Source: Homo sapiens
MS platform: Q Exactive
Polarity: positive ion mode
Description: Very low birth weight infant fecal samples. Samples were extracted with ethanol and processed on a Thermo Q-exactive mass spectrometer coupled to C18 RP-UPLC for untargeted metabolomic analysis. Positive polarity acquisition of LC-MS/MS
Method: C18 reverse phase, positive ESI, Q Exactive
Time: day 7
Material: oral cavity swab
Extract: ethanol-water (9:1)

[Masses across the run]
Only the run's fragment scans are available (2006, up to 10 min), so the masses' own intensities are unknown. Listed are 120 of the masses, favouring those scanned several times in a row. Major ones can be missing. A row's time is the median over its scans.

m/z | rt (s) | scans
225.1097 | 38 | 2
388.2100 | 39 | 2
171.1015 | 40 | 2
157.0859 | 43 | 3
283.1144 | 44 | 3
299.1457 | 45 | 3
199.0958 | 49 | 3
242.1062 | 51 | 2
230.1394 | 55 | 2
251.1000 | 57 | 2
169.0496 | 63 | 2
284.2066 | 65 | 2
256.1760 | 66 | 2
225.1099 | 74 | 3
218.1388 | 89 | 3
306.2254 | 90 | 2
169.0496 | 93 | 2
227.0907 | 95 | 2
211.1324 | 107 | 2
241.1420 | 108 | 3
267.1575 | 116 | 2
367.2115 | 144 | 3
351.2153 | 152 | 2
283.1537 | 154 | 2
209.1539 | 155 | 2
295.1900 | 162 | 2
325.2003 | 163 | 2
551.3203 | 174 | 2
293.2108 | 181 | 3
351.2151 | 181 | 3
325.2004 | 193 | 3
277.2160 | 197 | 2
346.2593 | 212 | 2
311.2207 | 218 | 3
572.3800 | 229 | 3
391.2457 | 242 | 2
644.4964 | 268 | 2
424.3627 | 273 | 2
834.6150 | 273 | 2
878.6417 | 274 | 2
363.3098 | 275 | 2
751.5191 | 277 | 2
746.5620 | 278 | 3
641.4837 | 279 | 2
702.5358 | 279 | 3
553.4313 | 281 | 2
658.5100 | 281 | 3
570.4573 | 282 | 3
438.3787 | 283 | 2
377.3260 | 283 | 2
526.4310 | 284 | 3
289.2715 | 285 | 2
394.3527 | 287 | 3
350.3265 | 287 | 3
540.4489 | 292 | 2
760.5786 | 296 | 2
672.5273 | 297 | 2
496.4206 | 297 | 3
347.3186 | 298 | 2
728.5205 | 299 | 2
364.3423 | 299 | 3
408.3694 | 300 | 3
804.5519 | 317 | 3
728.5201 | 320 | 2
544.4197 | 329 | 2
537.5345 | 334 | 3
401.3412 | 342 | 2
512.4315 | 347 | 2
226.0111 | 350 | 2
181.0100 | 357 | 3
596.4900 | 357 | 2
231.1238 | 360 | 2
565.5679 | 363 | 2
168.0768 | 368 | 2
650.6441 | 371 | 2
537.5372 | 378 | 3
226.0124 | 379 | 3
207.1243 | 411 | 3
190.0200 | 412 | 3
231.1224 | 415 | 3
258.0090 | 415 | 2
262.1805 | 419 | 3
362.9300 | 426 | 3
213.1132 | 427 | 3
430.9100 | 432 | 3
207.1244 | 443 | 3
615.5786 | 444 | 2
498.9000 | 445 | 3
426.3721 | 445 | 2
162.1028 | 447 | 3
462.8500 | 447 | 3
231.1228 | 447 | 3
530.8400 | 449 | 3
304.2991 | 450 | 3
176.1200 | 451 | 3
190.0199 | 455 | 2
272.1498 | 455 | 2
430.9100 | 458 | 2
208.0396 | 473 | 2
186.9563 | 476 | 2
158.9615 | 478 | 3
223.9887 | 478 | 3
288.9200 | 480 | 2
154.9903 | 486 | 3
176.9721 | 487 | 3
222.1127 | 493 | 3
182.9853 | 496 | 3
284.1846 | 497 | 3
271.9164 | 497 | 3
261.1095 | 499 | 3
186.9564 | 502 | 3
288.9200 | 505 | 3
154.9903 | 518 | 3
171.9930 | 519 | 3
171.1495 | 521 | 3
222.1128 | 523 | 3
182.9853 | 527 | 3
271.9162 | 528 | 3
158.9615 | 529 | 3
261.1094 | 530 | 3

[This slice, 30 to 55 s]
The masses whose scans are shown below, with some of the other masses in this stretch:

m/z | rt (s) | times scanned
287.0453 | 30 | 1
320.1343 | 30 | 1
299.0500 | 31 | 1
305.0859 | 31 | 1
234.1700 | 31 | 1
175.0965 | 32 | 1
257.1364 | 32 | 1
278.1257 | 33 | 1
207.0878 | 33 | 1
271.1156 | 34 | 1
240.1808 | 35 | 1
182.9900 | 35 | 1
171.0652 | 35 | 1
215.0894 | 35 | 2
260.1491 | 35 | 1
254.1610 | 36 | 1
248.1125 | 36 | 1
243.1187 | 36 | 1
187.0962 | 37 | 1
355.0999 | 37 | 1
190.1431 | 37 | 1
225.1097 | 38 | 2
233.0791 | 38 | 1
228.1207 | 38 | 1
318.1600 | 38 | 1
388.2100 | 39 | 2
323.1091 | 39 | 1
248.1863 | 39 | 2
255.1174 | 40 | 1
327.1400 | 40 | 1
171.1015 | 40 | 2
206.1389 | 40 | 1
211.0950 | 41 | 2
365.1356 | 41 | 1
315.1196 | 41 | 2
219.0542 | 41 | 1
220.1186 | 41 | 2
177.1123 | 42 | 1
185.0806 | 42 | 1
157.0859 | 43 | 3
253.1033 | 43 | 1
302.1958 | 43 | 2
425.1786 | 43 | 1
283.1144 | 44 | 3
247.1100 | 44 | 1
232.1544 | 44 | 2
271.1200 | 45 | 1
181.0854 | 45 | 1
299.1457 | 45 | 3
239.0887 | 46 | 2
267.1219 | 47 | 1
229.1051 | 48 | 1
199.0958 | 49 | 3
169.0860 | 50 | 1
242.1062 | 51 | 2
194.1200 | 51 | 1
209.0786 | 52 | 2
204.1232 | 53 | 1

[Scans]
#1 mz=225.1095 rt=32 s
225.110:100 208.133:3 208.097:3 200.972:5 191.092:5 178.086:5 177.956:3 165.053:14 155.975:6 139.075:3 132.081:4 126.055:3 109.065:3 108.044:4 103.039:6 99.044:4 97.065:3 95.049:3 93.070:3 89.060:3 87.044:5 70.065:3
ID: Low-mass fragments fit 132.081 C9H10N+, 103.039 C4H7O3+, 89.060 C4H9O2+, 87.044 C4H7O2+, 70.065 C4H8N+. Often a marker: 89.060 (polyethylene glycol unit), 70.065 (proline immonium); isomers are possible.

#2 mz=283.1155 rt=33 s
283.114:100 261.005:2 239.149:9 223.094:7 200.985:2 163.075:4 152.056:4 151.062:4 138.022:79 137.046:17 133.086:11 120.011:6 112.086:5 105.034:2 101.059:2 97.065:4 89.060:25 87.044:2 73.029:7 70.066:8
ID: Ion formula probably C12H20NaO6+. This scan alone may not settle the call.

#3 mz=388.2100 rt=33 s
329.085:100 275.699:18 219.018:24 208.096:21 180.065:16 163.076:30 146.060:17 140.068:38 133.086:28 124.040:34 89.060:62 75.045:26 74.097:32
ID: Ion formula probably C22H30NO5+. This scan alone may not settle the call.

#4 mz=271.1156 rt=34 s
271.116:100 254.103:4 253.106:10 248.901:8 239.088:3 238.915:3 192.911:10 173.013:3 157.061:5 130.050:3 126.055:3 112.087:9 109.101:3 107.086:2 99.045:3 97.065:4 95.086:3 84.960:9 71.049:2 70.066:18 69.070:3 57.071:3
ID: Mass differences fit H2O to 253.106. Low-mass fragments fit 109.101 C8H13+, 99.045 C5H7O2+, 95.086 C7H11+, 70.066 C4H8N+, 69.070 C5H9+. Often a marker: 70.066 (proline immonium); isomers are possible.

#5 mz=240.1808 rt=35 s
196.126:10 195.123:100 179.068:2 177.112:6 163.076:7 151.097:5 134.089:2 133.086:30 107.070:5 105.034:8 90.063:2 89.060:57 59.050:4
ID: Mass differences fit C2H7N to 195.123. [M+NH4]+ of C10H22O5, probably 3,6,9,12-Tetraoxatetradecan-1-ol, CCOCCOCCOCCOCCO. Likely class: Organooxygen compounds.
Ranked candidates for C10H22O5 [M+NH4]+:
3,6,9,12-Tetraoxatetradecan-1-ol, CCOCCOCCOCCOCCO, p=0.73
something else, p=0.27

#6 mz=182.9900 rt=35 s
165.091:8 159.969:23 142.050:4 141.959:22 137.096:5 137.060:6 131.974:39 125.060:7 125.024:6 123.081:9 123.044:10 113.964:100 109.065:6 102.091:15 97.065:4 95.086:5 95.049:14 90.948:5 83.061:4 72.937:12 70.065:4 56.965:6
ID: Reads as inorganic or metal-containing ion. This scan alone may not settle the call.

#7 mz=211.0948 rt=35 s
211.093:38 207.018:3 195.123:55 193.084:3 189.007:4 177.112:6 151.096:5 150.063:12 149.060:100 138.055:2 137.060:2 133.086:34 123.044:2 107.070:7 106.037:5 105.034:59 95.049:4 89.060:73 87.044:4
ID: C11H15O4+; most likely C11H14O4 as [M+H]+. No structure assigned. This scan alone may not settle the call.
Ranked candidates for C11H14O4 [M+H]+:
2-(2-Hydroxyethoxy)ethyl benzoate, O=C(OCCOCCO)c1ccccc1, p=0.50
something else, p=0.50

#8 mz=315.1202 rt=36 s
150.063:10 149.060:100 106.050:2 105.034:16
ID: [M+H]+ of C18H18O5, probably Diethylene glycol dibenzoate, O=C(OCCOCCOC(=O)c1ccccc1)c1ccccc1.
Ranked candidates for C18H18O5 [M+H]+:
Diethylene glycol dibenzoate, O=C(OCCOCCOC(=O)c1ccccc1)c1ccccc1, p=0.84
something else, p=0.16

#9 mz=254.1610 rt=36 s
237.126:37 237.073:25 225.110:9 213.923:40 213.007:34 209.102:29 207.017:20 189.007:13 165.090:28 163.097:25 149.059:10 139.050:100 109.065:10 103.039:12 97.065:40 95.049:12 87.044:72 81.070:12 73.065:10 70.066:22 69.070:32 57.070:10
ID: Mass differences fit C3H9NO2 to 163.097. Ion formula probably C10H24NO6+. This scan alone may not settle the call.

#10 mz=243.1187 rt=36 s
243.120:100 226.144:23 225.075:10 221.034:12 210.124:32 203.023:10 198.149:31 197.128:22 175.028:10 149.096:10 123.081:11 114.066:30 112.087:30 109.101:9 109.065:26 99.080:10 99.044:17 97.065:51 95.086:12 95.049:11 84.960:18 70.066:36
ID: Unknown.

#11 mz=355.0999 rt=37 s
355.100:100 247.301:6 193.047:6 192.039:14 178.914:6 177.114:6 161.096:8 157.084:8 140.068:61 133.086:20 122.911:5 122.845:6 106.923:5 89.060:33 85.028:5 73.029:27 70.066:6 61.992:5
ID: Low-mass fragments fit 89.060 C4H9O2+, 85.028 C4H5O2+, 73.029 C3H5O2+, 70.066 C4H8N+. Often a marker: 89.060 (polyethylene glycol unit); isomers are possible.

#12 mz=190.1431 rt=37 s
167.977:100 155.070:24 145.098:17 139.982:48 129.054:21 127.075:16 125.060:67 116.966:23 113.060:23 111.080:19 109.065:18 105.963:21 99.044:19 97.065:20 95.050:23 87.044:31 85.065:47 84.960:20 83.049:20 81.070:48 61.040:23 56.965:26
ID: C9H20NO3+; most likely C9H16O3 as [M+NH4]+. No structure assigned. Some main peaks are unassigned, so the spectrum may be mixed.

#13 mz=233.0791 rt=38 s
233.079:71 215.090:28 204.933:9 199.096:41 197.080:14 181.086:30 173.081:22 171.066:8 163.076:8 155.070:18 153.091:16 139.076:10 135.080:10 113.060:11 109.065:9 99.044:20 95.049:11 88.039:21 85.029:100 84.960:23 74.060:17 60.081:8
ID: Ion formula probably C11H14NaO4+. The call may need more than this one scan.

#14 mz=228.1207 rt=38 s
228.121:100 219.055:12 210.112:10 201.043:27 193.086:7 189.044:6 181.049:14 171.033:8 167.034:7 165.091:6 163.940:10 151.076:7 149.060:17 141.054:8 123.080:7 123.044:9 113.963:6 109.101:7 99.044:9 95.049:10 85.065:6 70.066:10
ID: Ion formula probably C9H19NNaO4+. This scan alone may not settle the call.

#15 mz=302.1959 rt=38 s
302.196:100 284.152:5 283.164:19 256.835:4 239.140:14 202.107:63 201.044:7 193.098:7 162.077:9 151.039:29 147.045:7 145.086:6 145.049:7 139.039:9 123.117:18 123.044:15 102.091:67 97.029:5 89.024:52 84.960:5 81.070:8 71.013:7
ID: Fragments: 202.107 C9H16NO4+, 151.039 C8H7O3+, 123.117 C9H15+, 123.044 C7H7O2+, 102.091 C5H12NO+, 89.024 C3H5O3+. Ion formula probably C15H28NO5+.

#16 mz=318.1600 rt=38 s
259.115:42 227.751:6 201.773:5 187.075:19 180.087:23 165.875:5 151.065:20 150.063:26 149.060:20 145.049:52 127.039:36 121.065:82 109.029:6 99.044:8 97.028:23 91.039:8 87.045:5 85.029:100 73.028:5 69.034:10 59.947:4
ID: Low-mass fragments fit 109.029 C6H5O2+, 91.039 C3H7O3+, 87.045 C4H7O2+, 85.029 C4H5O2+, 73.028 C3H5O2+.

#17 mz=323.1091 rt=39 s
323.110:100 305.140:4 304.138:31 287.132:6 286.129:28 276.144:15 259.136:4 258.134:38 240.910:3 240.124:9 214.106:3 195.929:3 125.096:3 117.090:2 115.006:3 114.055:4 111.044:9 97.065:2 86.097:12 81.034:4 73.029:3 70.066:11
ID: Low-mass fragments fit 114.055 C5H8NO2+, 86.097 C5H12N+, 73.029 C3H5O2+, 70.066 C4H8N+. Often a marker: 86.097 (leucine or isoleucine immonium), 70.066 (proline immonium); isomers are possible.

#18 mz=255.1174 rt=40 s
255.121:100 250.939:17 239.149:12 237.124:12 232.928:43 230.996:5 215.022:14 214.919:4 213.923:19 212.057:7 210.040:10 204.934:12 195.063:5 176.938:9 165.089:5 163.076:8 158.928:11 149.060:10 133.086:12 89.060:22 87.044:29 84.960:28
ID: Low-mass fragments fit 89.060 C4H9O2+, 87.044 C4H7O2+. Often a marker: 89.060 (polyethylene glycol unit); isomers are possible.

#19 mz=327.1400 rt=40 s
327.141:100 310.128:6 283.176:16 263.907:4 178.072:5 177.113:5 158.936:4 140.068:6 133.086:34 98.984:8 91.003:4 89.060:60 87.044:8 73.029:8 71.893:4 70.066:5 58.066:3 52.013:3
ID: Low-mass fragments fit 89.060 C4H9O2+, 87.044 C4H7O2+, 73.029 C3H5O2+, 70.066 C4H8N+, 58.066 C3H8N+. Often a marker: 89.060 (polyethylene glycol unit); isomers are possible. Candidate ion formulas, none certain: C11H23N2O9+, score 0.17.

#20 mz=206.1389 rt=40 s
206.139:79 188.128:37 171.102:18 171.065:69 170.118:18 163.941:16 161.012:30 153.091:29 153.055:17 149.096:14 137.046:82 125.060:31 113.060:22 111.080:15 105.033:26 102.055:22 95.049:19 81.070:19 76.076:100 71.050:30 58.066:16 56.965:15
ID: Mass differences fit H2O to 188.128, H2O + NH3 to 171.102, 2 H2O to 170.118. [M+H]+ of C9H19NO4; probably Dexpanthenol, CC(C)(CO)C(O)C(=O)NCCCO or a near isomer.
Ranked candidates for C9H19NO4 [M+H]+:
Dexpanthenol, CC(C)(CO)C(O)C(=O)NCCCO, p=0.47
2,4-dihydroxy-N-(3-hydroxypropyl)-2,3-dimethylbutanamide, CC(CO)C(C)(O)C(=O)NCCCO, p=0.04
CC(C)(CO)C(O)C(=O)OCCCN (in silico), p=0.03
something else, p=0.46

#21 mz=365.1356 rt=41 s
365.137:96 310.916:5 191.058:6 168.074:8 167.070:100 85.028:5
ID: Ion formula probably C20H22NaO5+. This ion alone may not settle the call.

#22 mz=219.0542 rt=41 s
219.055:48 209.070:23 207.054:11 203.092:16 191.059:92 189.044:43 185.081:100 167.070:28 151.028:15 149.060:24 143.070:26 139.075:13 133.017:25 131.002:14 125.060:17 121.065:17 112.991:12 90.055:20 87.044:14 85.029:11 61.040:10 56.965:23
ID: Reads as calcium adduct ion (CaC7H15O5+). This scan alone may not settle the call.

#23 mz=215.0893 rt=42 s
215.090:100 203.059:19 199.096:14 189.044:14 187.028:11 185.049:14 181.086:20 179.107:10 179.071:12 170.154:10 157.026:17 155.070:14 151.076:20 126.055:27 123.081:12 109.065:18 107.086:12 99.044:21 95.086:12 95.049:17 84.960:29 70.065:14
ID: Low-mass fragments fit 70.065 C4H8N+. Often a marker: 70.065 (proline immonium); isomers are possible.

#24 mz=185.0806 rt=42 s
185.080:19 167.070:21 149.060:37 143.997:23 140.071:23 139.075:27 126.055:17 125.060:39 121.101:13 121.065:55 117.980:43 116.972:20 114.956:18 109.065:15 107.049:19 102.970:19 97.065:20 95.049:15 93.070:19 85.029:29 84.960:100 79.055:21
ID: Mass differences fit 2 H2O to 149.060, CH2O2 to 139.075, C2H4O2 to 125.060, CH2O2 + H2O to 121.065. Assigned product ions: 167.070 C9H11O3+, 149.060 C9H9O2+, 139.075 C8H11O2+, 125.060 C7H9O2+, 121.065 C8H9O+, 85.029 C4H5O2+. C9H13O4+; most likely C9H12O4 as [M+H]+. No structure assigned.

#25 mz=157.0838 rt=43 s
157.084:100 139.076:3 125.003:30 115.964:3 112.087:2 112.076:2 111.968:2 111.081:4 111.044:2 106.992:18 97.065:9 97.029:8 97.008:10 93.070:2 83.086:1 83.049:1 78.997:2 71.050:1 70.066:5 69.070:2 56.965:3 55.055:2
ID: Low-mass fragments fit 111.044 C6H7O2+.

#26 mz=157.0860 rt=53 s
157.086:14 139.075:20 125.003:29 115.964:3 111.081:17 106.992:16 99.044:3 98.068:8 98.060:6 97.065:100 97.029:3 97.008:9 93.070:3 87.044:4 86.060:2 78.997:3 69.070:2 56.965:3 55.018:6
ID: Mass differences fit H2O to 139.075, CH2O2 to 111.081, C2H4O2 to 97.065. C8H13O3+; most likely C8H12O3 as [M+H]+. No structure assigned.
Ranked candidates for C8H12O3 [M+H]+:
6-(2-oxopropyl)oxan-2-one, CC(=O)CC1CCCC(=O)O1, p=0.14
5-butanoyloxolan-2-one, CCCC(=O)C1CCC(=O)O1, p=0.08
3-(3-oxobutyl)oxolan-2-one, CC(=O)CCC1CCOC1=O, p=0.04
something else, p=0.74

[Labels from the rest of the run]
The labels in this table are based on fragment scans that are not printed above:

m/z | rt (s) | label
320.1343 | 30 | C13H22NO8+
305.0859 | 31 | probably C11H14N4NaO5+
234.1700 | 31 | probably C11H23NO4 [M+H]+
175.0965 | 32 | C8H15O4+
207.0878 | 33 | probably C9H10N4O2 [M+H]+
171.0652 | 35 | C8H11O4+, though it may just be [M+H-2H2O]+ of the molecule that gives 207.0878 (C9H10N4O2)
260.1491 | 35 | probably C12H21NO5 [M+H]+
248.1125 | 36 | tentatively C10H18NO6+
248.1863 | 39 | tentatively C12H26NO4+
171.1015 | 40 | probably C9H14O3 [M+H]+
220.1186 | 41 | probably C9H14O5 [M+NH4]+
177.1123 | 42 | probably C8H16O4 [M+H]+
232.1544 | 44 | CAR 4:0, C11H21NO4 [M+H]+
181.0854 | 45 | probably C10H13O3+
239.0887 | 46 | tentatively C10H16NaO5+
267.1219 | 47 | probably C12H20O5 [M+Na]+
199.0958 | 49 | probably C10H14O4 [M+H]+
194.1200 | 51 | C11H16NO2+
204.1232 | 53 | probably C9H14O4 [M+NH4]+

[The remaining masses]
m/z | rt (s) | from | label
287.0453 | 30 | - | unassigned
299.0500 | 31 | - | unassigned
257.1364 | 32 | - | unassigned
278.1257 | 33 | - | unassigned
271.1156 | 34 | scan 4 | unassigned
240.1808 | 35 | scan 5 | likely 3,6,9,12-Tetraoxatetradecan-1-ol, C10H22O5 [M+NH4]+, usually a lab contaminant
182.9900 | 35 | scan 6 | probably an inorganic or metal-containing ion
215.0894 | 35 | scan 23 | unassigned
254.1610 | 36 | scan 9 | tentatively C10H24NO6+
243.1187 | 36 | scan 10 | unassigned
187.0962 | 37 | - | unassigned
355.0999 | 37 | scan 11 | unassigned
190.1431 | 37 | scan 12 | probably C9H16O3 [M+NH4]+ (the spectrum may be mixed)
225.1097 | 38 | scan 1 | unassigned
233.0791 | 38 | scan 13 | tentatively C11H14NaO4+
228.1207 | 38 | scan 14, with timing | probably [M+Na]+ of the molecule that gives 206.1389 (likely Dexpanthenol or an isomer)
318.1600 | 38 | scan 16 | unassigned
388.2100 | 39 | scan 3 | tentatively C22H30NO5+
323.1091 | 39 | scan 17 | unassigned
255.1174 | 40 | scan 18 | unassigned
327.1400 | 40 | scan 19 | unassigned
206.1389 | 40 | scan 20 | likely Dexpanthenol or an isomer, C9H19NO4 [M+H]+
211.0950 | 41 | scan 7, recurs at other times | probably C11H14O4 [M+H]+ (perhaps background, or a peak's tail)
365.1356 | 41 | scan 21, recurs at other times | tentatively C20H22NaO5+ (perhaps background, or a peak's tail)
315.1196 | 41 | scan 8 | likely Diethylene glycol dibenzoate, C18H18O5 [M+H]+, usually a lab contaminant
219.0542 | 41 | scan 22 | probably a calcium adduct ion
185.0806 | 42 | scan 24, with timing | probably [M+H-H2O]+ of the molecule that gives 220.1186 (C9H14O5)
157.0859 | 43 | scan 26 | probably C8H12O3 [M+H]+
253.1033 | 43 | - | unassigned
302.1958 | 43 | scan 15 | tentatively C15H28NO5+
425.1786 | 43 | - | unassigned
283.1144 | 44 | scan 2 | tentatively C12H20NaO6+
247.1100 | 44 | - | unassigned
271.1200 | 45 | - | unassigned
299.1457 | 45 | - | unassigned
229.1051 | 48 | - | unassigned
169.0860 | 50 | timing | probably [M+H-H2O]+ of the molecule that gives 204.1232 (C9H14O4)
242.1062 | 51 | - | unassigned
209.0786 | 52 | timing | probably [M+Na]+ of the molecule that gives 204.1232 (C9H14O4)

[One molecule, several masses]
- At 40 s, 2 masses probably come from one molecule, likely Dexpanthenol or an isomer (C9H19NO4): 206.1389 [M+H]+ and 228.1207 [M+Na]+.
- At 41 s, 2 masses probably come from one molecule, C9H14O5: 220.1186 [M+NH4]+ and 185.0806 [M+H-H2O]+.
- At 53 s, 3 masses probably come from one molecule, C9H14O4: 204.1232 [M+NH4]+, 209.0786 [M+Na]+ and 169.0860 [M+H-H2O]+.